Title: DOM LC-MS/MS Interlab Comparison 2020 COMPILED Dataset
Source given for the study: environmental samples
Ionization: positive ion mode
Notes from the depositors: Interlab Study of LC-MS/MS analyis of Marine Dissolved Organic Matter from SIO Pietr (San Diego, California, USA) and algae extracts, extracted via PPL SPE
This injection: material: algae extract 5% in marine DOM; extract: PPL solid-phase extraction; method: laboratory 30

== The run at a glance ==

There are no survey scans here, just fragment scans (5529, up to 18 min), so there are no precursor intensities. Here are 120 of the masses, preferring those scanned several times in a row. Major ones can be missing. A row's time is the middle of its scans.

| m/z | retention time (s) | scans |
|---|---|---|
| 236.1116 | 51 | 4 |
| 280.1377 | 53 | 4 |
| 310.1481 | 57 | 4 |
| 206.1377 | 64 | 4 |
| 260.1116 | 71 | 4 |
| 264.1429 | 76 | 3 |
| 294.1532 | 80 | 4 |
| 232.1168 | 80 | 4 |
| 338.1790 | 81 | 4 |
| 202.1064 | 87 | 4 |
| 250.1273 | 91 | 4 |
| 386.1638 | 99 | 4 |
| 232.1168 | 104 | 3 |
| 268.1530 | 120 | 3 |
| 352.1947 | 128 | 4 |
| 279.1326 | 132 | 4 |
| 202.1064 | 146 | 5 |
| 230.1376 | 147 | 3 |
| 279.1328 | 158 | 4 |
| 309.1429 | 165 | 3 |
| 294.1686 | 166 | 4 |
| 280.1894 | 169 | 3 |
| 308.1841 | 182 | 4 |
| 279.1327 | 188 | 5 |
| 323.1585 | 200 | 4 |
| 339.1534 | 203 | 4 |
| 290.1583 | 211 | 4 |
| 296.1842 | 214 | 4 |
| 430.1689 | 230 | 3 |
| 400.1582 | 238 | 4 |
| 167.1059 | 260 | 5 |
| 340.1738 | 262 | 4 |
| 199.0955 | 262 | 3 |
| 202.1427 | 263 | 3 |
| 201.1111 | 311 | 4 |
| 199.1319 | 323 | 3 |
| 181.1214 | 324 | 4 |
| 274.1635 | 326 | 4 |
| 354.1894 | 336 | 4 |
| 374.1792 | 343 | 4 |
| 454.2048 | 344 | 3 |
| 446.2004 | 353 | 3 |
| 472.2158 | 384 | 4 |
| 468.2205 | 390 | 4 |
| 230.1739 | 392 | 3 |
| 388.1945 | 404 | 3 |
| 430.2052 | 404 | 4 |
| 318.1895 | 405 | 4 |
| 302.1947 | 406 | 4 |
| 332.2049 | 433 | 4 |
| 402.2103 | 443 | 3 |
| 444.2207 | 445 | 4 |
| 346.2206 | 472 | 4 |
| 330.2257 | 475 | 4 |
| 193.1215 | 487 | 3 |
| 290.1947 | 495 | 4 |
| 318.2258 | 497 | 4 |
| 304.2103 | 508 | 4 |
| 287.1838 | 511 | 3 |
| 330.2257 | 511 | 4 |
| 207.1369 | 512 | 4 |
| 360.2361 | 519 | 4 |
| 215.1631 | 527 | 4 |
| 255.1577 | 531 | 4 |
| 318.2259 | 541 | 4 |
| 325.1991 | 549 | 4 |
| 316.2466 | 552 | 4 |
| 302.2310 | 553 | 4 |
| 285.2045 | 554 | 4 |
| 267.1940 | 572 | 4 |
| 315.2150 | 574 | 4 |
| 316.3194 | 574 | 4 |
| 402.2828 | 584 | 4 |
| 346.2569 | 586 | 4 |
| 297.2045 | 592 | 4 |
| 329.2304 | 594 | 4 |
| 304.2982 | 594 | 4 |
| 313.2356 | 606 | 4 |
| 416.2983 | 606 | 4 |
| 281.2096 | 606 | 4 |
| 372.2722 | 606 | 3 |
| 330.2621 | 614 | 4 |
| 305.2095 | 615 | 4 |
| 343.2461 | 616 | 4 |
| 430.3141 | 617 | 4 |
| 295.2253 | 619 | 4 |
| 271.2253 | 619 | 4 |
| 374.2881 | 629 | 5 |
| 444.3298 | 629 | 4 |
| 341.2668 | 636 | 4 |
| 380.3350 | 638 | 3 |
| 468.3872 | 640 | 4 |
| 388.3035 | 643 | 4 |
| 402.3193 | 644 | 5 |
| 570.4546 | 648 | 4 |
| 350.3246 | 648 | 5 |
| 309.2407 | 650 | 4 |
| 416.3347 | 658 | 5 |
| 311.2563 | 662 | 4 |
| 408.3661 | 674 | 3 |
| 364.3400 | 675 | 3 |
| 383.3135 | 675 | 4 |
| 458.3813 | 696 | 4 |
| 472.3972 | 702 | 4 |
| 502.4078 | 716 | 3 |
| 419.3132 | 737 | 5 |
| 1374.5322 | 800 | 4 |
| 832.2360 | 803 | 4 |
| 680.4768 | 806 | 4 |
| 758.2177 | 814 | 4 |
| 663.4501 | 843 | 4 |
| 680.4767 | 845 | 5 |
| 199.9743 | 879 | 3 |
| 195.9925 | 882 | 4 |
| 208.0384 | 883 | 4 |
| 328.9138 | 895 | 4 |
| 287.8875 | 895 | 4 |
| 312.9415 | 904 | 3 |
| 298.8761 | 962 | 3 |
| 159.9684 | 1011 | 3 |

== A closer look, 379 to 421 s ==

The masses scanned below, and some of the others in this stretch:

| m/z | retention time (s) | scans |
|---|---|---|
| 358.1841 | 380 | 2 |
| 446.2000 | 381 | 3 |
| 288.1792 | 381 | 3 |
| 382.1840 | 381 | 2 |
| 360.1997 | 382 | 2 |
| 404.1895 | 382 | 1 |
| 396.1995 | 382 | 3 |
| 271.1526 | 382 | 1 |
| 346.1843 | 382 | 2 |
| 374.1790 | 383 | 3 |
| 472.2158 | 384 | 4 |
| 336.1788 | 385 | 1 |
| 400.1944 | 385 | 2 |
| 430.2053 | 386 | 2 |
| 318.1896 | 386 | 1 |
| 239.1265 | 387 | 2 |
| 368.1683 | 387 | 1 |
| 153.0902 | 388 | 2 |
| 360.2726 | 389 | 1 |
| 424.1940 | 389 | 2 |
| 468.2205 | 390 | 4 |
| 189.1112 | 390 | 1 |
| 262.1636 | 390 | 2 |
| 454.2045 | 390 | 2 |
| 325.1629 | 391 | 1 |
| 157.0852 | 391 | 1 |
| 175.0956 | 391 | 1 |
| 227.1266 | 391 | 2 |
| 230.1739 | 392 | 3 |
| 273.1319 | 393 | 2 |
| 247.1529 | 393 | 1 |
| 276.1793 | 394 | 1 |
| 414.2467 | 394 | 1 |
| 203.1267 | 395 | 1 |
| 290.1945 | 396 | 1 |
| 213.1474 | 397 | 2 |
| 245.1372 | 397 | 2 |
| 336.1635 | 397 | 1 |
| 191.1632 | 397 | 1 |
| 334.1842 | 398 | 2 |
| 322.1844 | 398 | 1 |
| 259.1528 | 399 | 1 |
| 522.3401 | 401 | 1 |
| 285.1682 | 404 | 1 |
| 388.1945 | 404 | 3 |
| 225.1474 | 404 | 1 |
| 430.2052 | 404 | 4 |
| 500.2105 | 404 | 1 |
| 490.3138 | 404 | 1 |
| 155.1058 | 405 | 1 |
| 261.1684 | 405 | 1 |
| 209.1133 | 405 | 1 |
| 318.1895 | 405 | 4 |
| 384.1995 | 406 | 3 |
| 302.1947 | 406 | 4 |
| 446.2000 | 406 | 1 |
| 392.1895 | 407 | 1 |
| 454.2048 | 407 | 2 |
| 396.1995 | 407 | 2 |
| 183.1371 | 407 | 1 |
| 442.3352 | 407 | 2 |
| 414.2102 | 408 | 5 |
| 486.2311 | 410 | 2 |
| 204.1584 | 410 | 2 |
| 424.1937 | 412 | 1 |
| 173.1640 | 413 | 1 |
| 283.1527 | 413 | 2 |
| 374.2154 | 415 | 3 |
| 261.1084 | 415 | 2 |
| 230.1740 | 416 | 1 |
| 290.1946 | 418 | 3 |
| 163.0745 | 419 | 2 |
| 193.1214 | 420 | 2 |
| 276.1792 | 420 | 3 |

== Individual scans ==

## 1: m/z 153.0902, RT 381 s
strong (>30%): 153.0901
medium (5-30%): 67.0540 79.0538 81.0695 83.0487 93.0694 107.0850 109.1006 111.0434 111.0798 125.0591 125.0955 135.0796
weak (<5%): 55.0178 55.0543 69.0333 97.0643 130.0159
The ion is C9H13O2+.
Peak formulas, by exact mass:
153.0901 = precursor
135.0796 = C9H11O+
125.0955 = C8H13O+
125.0591 = C7H9O2+
111.0798 = C7H11O+
111.0434 = C6H7O2+
109.1006 = C8H13+
107.0850 = C8H11+
97.0643 = C6H9O+
93.0694 = C7H9+
83.0487 = C5H7O+
81.0695 = C6H9+
79.0538 = C6H7+
69.0333 = C4H5O+
67.0540 = C5H7+
55.0543 = C4H7+
55.0178 = C3H3O+

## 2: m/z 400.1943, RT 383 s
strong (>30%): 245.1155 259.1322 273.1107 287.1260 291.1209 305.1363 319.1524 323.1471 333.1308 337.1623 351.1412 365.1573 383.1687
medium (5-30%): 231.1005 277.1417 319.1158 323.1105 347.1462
Ion C19H30NO8+, likely [M+NH4]+ of C19H26O8; structure open.
Peak formulas, by exact mass:
383.1687 = C19H27O8+
365.1573 = C19H25O7+
351.1412 = C18H23O7+
347.1462 = C19H23O6+
337.1623 = C18H25O6+
333.1308 = C18H21O6+
323.1471 = C17H23O6+
323.1105 = C16H19O7+
319.1524 = C18H23O5+
319.1158 = C17H19O6+
305.1363 = C17H21O5+
291.1209 = C16H19O5+
287.1260 = C17H19O4+
277.1417 = C16H21O4+
273.1107 = C16H17O4+
259.1322 = C16H19O3+

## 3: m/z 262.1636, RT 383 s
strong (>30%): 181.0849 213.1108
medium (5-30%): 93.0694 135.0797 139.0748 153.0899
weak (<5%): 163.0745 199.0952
The ion is C12H24NO5+.
Peak formulas, by exact mass:
213.1108 = C11H17O4+
181.0849 = C10H13O3+
153.0899 = C9H13O2+
139.0748 = C8H11O2+
135.0797 = C9H11O+
93.0694 = C7H9+

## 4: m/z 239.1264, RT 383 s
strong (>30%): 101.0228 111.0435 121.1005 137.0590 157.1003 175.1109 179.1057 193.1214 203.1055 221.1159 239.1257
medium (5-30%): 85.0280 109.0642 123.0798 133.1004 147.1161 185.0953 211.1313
The ion is C13H19O4+.
Peak formulas, by exact mass:
239.1257 = precursor
221.1159 = C13H17O3+
211.1313 = C12H19O3+
203.1055 = C13H15O2+
193.1214 = C12H17O2+
185.0953 = C13H13O+
179.1057 = C11H15O2+
175.1109 = C12H15O+
157.1003 = C12H13+
147.1161 = C11H15+
137.0590 = C8H9O2+
133.1004 = C10H13+
123.0798 = C8H11O+
121.1005 = C9H13+
111.0435 = C6H7O2+
109.0642 = C7H9O+
101.0228 = C4H5O3+
85.0280 = C4H5O2+

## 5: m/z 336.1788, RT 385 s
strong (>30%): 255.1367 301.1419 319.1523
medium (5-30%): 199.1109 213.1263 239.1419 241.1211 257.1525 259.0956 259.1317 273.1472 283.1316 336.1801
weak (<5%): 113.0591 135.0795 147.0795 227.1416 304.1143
Ion C18H26NO5+, likely [M+NH4]+ of C18H22O5; structure open.
Peak formulas, by exact mass:
336.1801 = precursor
319.1523 = C18H23O5+
301.1419 = C18H21O4+
283.1316 = C18H19O3+
273.1472 = C17H21O3+
259.1317 = C16H19O3+
259.0956 = C15H15O4+
257.1525 = C17H21O2+
255.1367 = C17H19O2+
241.1211 = C16H17O2+
239.1419 = C17H19O+
227.1416 = C16H19O+
213.1263 = C15H17O+
199.1109 = C14H15O+
135.0795 = C9H11O+

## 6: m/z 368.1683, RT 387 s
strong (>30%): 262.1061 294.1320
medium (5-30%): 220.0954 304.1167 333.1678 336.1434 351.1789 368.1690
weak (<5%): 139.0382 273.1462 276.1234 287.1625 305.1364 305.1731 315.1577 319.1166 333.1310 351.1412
The ion is C18H26NO7+.
Peak formulas, by exact mass:
368.1690 = precursor
351.1412 = C18H23O7+
304.1167 = C16H18NO5+
294.1320 = C15H20NO5+
262.1061 = C14H16NO4+
220.0954 = C12H14NO3+

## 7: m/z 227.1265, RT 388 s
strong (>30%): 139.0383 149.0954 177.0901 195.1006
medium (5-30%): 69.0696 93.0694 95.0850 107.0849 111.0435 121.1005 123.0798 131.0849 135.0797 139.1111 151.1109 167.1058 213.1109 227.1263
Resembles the [M+H]+ spectrum of Methyl jasmonate (CCC=CCC1C(=O)CCC1CC(=O)OC, m/z 225.1485); the precursor differs by +O -CH2. So [M+H]+ of C12H18O4. The link is tentative.
Peak formulas, by exact mass:
227.1263 = precursor
195.1006 = C11H15O3+
177.0901 = C11H13O2+
167.1058 = C10H15O2+
151.1109 = C10H15O+
149.0954 = C10H13O+
139.0383 = C7H7O3+
135.0797 = C9H11O+
131.0849 = C10H11+
123.0798 = C8H11O+
121.1005 = C9H13+
111.0435 = C6H7O2+
107.0849 = C8H11+
95.0850 = C7H11+
93.0694 = C7H9+
69.0696 = C5H9+

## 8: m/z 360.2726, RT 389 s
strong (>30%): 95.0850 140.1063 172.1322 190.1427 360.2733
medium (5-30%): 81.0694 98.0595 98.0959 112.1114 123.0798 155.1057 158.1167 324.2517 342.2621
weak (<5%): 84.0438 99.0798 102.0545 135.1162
The ion is C19H38NO5+.
Peak formulas, by exact mass:
360.2733 = precursor
342.2621 = C19H36NO4+
324.2517 = C19H34NO3+
190.1427 = C9H20NO3+
172.1322 = C9H18NO2+
158.1167 = C8H16NO2+
155.1057 = C9H15O2+
140.1063 = C8H14NO+
123.0798 = C8H11O+
112.1114 = C7H14N+
99.0798 = C6H11O+
98.0959 = C6H12N+
98.0595 = C5H8NO+
95.0850 = C7H11+
81.0694 = C6H9+

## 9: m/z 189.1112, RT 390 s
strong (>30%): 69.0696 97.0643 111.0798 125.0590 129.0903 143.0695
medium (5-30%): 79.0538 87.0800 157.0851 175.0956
Ion C9H17O4+, likely [M+H]+ of C9H16O4; structure open.
Peak formulas, by exact mass:
175.0956 = C8H15O4+
157.0851 = C8H13O3+
143.0695 = C7H11O3+
129.0903 = C7H13O2+
125.0590 = C7H9O2+
111.0798 = C7H11O+
97.0643 = C6H9O+
87.0800 = C5H11O+
79.0538 = C6H7+
69.0696 = C5H9+

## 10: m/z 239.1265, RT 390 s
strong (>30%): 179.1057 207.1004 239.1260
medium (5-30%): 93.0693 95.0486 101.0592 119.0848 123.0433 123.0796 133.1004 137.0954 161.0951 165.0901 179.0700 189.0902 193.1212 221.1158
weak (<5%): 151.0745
Level 3: related to the [M+H]+ ion of Methyl jasmonate, CCC=CCC1C(=O)CCC1CC(=O)OC, with +O -H2 (+13.9793 Da). That gives C13H18O4 ([M+H]+). The link is tentative.
Peak formulas, by exact mass:
239.1260 = precursor
221.1158 = C13H17O3+
207.1004 = C12H15O3+
193.1212 = C12H17O2+
189.0902 = C12H13O2+
179.1057 = C11H15O2+
179.0700 = C10H11O3+
165.0901 = C10H13O2+
161.0951 = C11H13O+
151.0745 = C9H11O2+
137.0954 = C9H13O+
133.1004 = C10H13+
123.0796 = C8H11O+
123.0433 = C7H7O2+
119.0848 = C9H11+
95.0486 = C6H7O+
93.0693 = C7H9+

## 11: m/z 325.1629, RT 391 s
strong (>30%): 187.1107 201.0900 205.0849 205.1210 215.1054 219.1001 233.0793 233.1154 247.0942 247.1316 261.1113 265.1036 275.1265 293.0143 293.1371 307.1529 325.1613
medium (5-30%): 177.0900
The ion is C17H25O6+.
Peak formulas, by exact mass:
325.1613 = precursor
307.1529 = C17H23O5+
293.1371 = C16H21O5+
275.1265 = C16H19O4+
261.1113 = C15H17O4+
247.1316 = C15H19O3+
247.0942 = C14H15O4+
233.1154 = C14H17O3+
219.1001 = C13H15O3+
215.1054 = C14H15O2+
205.1210 = C13H17O2+
205.0849 = C12H13O3+
187.1107 = C13H15O+
177.0900 = C11H13O2+

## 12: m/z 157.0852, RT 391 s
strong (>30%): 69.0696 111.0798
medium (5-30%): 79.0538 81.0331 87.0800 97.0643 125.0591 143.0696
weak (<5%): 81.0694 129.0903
The ion is C8H13O3+. Possibly formed in the source.
Peak formulas, by exact mass:
143.0696 = C7H11O3+
125.0591 = C7H9O2+
111.0798 = C7H11O+
97.0643 = C6H9O+
87.0800 = C5H11O+
81.0331 = C5H5O+
79.0538 = C6H7+
69.0696 = C5H9+

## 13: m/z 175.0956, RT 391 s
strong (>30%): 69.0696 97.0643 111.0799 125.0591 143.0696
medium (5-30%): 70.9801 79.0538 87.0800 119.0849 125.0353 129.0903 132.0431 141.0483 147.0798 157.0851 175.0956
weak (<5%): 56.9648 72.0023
The ion is C8H15O4+. Possibly formed in the source.
Peak formulas, by exact mass:
175.0956 = precursor
157.0851 = C8H13O3+
143.0696 = C7H11O3+
129.0903 = C7H13O2+
125.0591 = C7H9O2+
111.0799 = C7H11O+
97.0643 = C6H9O+
87.0800 = C5H11O+
79.0538 = C6H7+
69.0696 = C5H9+

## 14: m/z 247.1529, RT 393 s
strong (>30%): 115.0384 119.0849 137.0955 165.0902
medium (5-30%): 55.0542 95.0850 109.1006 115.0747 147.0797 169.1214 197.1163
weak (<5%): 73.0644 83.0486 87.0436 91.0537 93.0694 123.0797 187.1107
Ion C12H23O5+, likely [M+H]+ of C12H22O5; structure open.
Peak formulas, by exact mass:
197.1163 = C11H17O3+
169.1214 = C10H17O2+
165.0902 = C10H13O2+
147.0797 = C10H11O+
137.0955 = C9H13O+
119.0849 = C9H11+
115.0747 = C6H11O2+
115.0384 = C5H7O3+
109.1006 = C8H13+
95.0850 = C7H11+
91.0537 = C7H7+
87.0436 = C4H7O2+
83.0486 = C5H7O+
55.0542 = C4H7+

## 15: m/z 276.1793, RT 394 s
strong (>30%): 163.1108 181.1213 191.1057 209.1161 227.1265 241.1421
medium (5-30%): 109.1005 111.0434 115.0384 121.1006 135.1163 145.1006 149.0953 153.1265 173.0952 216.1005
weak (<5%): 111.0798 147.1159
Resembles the [M+NH4]+ spectrum of 4-Oxododecanedioic acid (O=C(O)CCCCCCCC(=O)CCC(=O)O, m/z 262.1649); the precursor differs by +CH2. That gives C13H22O5 ([M+NH4]+). The formula is firmer than the structure.
Peak formulas, by exact mass:
241.1421 = C13H21O4+
227.1265 = C12H19O4+
209.1161 = C12H17O3+
191.1057 = C12H15O2+
181.1213 = C11H17O2+
173.0952 = C12H13O+
163.1108 = C11H15O+
153.1265 = C10H17O+
149.0953 = C10H13O+
147.1159 = C11H15+
145.1006 = C11H13+
135.1163 = C10H15+
121.1006 = C9H13+
111.0798 = C7H11O+
111.0434 = C6H7O2+
109.1005 = C8H13+

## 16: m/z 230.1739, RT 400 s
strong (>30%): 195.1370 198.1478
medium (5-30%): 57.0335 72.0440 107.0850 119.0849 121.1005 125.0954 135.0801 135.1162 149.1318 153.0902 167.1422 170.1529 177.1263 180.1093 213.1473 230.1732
The ion is C12H24NO3+.
Peak formulas, by exact mass:
230.1732 = precursor
213.1473 = C12H21O3+
198.1478 = C11H20NO2+
195.1370 = C12H19O2+
177.1263 = C12H17O+
170.1529 = C10H20NO+
167.1422 = C11H19O+
153.0902 = C9H13O2+
149.1318 = C11H17+
135.1162 = C10H15+
135.0801 = C9H11O+
125.0954 = C8H13O+
121.1005 = C9H13+
119.0849 = C9H11+
107.0850 = C8H11+
57.0335 = C3H5O+

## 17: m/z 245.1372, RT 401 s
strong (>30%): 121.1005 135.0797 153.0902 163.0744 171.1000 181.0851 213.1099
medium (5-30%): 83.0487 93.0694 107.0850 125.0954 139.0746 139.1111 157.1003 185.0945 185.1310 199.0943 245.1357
The ion is C12H21O5+.
Peak formulas, by exact mass:
245.1357 = precursor
181.0851 = C10H13O3+
171.1000 = C9H15O3+
163.0744 = C10H11O2+
153.0902 = C9H13O2+
139.1111 = C9H15O+
139.0746 = C8H11O2+
135.0797 = C9H11O+
125.0954 = C8H13O+
121.1005 = C9H13+
107.0850 = C8H11+
93.0694 = C7H9+
83.0487 = C5H7O+

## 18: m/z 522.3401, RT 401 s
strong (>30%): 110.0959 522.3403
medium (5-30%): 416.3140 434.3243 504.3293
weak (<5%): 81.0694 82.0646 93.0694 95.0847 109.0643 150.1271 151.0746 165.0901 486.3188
The ion is C29H48NO7+.
Peak formulas, by exact mass:
522.3403 = precursor
504.3293 = C29H46NO6+
486.3188 = C29H44NO5+
434.3243 = C26H44NO4+
416.3140 = C26H42NO3+
110.0959 = C7H12N+
93.0694 = C7H9+

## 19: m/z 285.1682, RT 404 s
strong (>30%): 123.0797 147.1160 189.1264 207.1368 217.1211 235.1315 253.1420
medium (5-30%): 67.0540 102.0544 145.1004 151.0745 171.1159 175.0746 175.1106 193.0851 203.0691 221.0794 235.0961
The ion is C15H25O5+.
Peak formulas, by exact mass:
253.1420 = C14H21O4+
235.1315 = C14H19O3+
217.1211 = C14H17O2+
207.1368 = C13H19O2+
189.1264 = C13H17O+
175.1106 = C12H15O+
171.1159 = C13H15+
151.0745 = C9H11O2+
147.1160 = C11H15+
145.1004 = C11H13+
123.0797 = C8H11O+
67.0540 = C5H7+

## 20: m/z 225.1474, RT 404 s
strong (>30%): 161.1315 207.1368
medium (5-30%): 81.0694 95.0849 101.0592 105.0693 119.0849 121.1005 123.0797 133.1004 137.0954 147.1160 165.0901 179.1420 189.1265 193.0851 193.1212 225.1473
Ion C13H21O3+, likely [M+H]+ of C13H20O3; structure open.
Peak formulas, by exact mass:
225.1473 = precursor
207.1368 = C13H19O2+
193.1212 = C12H17O2+
189.1265 = C13H17O+
179.1420 = C12H19O+
165.0901 = C10H13O2+
161.1315 = C12H17+
147.1160 = C11H15+
137.0954 = C9H13O+
133.1004 = C10H13+
123.0797 = C8H11O+
121.1005 = C9H13+
119.0849 = C9H11+
105.0693 = C8H9+
101.0592 = C5H9O2+
95.0849 = C7H11+
81.0694 = C6H9+

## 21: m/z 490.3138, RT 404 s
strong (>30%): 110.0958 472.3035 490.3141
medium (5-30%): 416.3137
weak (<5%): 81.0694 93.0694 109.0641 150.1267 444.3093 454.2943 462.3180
The ion is C28H44NO6+.
Peak formulas, by exact mass:
490.3141 = precursor
472.3035 = C28H42NO5+
416.3137 = C26H42NO3+
110.0958 = C7H12N+

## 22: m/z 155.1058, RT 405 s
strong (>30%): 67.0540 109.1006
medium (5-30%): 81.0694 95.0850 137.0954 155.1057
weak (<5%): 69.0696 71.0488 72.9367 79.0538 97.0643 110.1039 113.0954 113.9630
The ion is C9H15O2+.
Peak formulas, by exact mass:
155.1057 = precursor
137.0954 = C9H13O+
113.0954 = C7H13O+
109.1006 = C8H13+
95.0850 = C7H11+
81.0694 = C6H9+
67.0540 = C5H7+

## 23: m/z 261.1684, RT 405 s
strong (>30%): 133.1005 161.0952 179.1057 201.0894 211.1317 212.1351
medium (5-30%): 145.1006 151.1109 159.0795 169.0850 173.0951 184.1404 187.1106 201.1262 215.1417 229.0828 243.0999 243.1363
Ion C13H25O5+, likely [M+H]+ of C13H24O5; structure open.
Peak formulas, by exact mass:
211.1317 = C12H19O3+
179.1057 = C11H15O2+
173.0951 = C12H13O+
161.0952 = C11H13O+
159.0795 = C11H11O+
151.1109 = C10H15O+
145.1006 = C11H13+
133.1005 = C10H13+

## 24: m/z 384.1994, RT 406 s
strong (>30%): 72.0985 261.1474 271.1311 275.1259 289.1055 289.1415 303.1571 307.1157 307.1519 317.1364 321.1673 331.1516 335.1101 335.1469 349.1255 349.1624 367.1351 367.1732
Ion C19H30NO7+, likely [M+NH4]+ of C19H26O7; structure open.
Peak formulas, by exact mass:
367.1732 = C19H27O7+
349.1624 = C19H25O6+
335.1469 = C18H23O6+
331.1516 = C19H23O5+
321.1673 = C18H25O5+
317.1364 = C18H21O5+
307.1519 = C17H23O5+
307.1157 = C16H19O6+
303.1571 = C18H23O4+
289.1415 = C17H21O4+
289.1055 = C16H17O5+
275.1259 = C16H19O4+
271.1311 = C17H19O3+
261.1474 = C16H21O3+

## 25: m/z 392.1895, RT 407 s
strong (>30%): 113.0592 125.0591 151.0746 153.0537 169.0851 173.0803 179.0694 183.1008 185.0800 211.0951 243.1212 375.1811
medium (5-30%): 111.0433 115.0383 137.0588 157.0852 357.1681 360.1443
Ion C17H30NO9+, likely [M+NH4]+ of C17H26O9; structure open.
Peak formulas, by exact mass:
243.1212 = C12H19O5+
211.0951 = C11H15O4+
185.0800 = C9H13O4+
183.1008 = C10H15O3+
179.0694 = C10H11O3+
173.0803 = C8H13O4+
169.0851 = C9H13O3+
157.0852 = C8H13O3+
153.0537 = C8H9O3+
151.0746 = C9H11O2+
137.0588 = C8H9O2+
125.0591 = C7H9O2+
115.0383 = C5H7O3+
113.0592 = C6H9O2+
111.0433 = C6H7O2+

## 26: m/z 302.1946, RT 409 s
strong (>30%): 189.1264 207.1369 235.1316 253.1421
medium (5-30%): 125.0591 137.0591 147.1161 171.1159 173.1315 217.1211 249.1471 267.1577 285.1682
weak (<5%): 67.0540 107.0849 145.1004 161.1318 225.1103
Ion C15H28NO5+, likely [M+NH4]+ of C15H24O5; structure open.
Peak formulas, by exact mass:
285.1682 = C15H25O5+
267.1577 = C15H23O4+
253.1421 = C14H21O4+
249.1471 = C15H21O3+
235.1316 = C14H19O3+
225.1103 = C12H17O4+
217.1211 = C14H17O2+
207.1369 = C13H19O2+
189.1264 = C13H17O+
173.1315 = C13H17+
171.1159 = C13H15+
161.1318 = C12H17+
147.1161 = C11H15+
145.1004 = C11H13+
137.0591 = C8H9O2+
125.0591 = C7H9O2+
107.0849 = C8H11+
67.0540 = C5H7+

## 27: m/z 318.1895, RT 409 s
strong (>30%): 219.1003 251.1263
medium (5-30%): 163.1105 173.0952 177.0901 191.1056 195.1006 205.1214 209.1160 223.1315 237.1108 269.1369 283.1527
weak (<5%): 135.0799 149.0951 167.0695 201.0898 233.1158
Ion C15H28NO6+, likely [M+NH4]+ of C15H24O6; structure open.
Peak formulas, by exact mass:
283.1527 = C15H23O5+
269.1369 = C14H21O5+
251.1263 = C14H19O4+
237.1108 = C13H17O4+
223.1315 = C13H19O3+
219.1003 = C13H15O3+
209.1160 = C12H17O3+
205.1214 = C13H17O2+
191.1056 = C12H15O2+
173.0952 = C12H13O+
167.0695 = C9H11O3+
163.1105 = C11H15O+

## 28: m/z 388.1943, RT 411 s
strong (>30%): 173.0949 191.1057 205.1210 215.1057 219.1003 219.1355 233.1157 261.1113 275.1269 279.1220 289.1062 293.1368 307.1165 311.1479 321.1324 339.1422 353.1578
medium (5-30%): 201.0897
Ion C18H30NO8+, likely [M+NH4]+ of C18H26O8; structure open.
Peak formulas, by exact mass:
353.1578 = C18H25O7+
339.1422 = C17H23O7+
321.1324 = C17H21O6+
311.1479 = C16H23O6+
307.1165 = C16H19O6+
293.1368 = C16H21O5+
289.1062 = C16H17O5+
279.1220 = C15H19O5+
275.1269 = C16H19O4+
261.1113 = C15H17O4+
205.1210 = C13H17O2+
201.0897 = C13H13O2+
191.1057 = C12H15O2+
173.0949 = C12H13O+

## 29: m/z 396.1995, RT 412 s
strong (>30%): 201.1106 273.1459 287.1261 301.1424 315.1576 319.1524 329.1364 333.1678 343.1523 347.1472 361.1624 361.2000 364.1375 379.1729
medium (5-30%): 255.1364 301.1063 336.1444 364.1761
Ion C20H30NO7+, likely [M+NH4]+ of C20H26O7; structure open.
Peak formulas, by exact mass:
379.1729 = C20H27O7+
361.1624 = C20H25O6+
347.1472 = C19H23O6+
343.1523 = C20H23O5+
333.1678 = C19H25O5+
329.1364 = C19H21O5+
319.1524 = C18H23O5+
315.1576 = C19H23O4+
301.1424 = C18H21O4+
301.1063 = C17H17O5+
287.1261 = C17H19O4+
255.1364 = C17H19O2+
201.1106 = C10H17O4+

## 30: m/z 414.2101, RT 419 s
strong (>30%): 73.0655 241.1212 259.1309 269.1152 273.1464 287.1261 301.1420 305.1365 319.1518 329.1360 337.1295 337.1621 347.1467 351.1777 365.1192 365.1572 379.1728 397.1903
Ion C20H32NO8+, likely [M+NH4]+ of C20H28O8; structure open.
Peak formulas, by exact mass:
379.1728 = C20H27O7+
365.1572 = C19H25O7+
351.1777 = C19H27O6+
347.1467 = C19H23O6+
337.1621 = C18H25O6+
329.1360 = C19H21O5+
319.1518 = C18H23O5+
305.1365 = C17H21O5+
301.1420 = C18H21O4+
287.1261 = C17H19O4+
273.1464 = C17H21O3+
269.1152 = C17H17O3+

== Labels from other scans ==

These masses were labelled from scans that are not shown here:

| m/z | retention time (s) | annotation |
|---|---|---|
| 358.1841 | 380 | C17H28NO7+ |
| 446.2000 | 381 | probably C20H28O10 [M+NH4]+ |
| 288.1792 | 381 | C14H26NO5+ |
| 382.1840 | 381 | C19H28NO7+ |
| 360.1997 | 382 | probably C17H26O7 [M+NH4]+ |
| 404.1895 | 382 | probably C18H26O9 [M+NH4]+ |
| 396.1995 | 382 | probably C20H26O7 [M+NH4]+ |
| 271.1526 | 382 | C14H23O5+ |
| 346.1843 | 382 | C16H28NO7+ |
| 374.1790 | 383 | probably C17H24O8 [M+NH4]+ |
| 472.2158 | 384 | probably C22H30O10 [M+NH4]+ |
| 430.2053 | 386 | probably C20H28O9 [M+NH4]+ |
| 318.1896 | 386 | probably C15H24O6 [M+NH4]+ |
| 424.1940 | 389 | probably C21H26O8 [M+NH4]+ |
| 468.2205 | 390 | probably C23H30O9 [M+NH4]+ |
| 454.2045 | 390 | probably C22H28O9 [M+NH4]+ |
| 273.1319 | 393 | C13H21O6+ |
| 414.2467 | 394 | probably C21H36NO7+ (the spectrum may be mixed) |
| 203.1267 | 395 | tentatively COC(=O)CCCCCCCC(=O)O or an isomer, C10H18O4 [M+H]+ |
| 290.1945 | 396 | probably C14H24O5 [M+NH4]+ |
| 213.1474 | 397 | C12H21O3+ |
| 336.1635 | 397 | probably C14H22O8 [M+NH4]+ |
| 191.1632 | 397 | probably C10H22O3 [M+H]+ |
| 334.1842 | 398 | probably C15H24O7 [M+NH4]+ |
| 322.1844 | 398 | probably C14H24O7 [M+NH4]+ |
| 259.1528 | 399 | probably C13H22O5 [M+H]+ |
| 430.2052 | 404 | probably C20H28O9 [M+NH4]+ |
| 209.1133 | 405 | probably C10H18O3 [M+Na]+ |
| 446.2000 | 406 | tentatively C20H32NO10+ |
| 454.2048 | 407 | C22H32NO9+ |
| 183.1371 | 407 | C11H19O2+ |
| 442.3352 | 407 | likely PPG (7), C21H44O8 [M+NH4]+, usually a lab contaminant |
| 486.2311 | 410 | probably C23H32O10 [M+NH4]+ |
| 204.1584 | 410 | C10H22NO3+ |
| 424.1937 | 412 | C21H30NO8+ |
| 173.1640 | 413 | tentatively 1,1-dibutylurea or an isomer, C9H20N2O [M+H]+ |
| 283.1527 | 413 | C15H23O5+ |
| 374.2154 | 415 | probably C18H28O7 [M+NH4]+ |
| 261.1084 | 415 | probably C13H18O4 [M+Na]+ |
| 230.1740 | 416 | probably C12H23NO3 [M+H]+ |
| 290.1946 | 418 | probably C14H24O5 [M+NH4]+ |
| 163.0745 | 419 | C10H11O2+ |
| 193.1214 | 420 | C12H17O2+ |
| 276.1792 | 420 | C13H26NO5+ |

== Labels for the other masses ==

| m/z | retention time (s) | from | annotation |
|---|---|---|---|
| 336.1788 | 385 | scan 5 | probably C18H22O5 [M+NH4]+ |
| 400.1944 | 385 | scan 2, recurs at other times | probably C19H26O8 [M+NH4]+ (perhaps background, or a peak's tail) |
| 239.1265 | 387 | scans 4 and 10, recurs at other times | probably C13H18O4 [M+H]+ (perhaps background, or a peak's tail) |
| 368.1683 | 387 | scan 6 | C18H26NO7+ |
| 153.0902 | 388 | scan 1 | C9H13O2+ |
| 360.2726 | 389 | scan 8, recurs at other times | C19H38NO5+ (perhaps background, or a peak's tail) |
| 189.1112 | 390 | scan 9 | probably C9H16O4 [M+H]+ |
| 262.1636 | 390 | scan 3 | C12H24NO5+ |
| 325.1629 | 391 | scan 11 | C17H25O6+ |
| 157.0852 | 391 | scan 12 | C8H13O3+ |
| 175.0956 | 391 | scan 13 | C8H15O4+ |
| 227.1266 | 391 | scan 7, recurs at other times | probably C12H18O4 [M+H]+ (perhaps background, or a peak's tail) |
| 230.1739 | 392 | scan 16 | C12H24NO3+ |
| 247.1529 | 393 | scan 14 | probably C12H22O5 [M+H]+ |
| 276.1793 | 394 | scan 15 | probably C13H22O5 [M+NH4]+ |
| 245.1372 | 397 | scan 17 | C12H21O5+ |
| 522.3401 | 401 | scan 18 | C29H48NO7+ |
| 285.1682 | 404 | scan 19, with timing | probably [M+H]+ of the molecule that gives 302.1947 (C15H24O5) |
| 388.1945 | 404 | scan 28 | probably C18H26O8 [M+NH4]+ |
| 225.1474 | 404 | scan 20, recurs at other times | probably C13H20O3 [M+H]+ (perhaps background, or a peak's tail) |
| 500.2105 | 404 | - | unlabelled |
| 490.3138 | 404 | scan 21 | C28H44NO6+ |
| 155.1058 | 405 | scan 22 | C9H15O2+ |
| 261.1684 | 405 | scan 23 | probably C13H24O5 [M+H]+ |
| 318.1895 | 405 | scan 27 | probably C15H24O6 [M+NH4]+ |
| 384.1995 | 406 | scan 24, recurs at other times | probably C19H26O7 [M+NH4]+ (perhaps background, or a peak's tail) |
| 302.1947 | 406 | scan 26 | probably C15H24O5 [M+NH4]+ |
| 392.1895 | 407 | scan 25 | probably C17H26O9 [M+NH4]+ |
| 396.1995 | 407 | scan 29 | probably C20H26O7 [M+NH4]+ |
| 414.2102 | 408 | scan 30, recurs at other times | probably C20H28O8 [M+NH4]+ (perhaps background, or a peak's tail) |

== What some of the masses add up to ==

- At 406 s, 2 masses probably come from one molecule, C15H24O5: 302.1947 [M+NH4]+ and 285.1682 [M+H]+.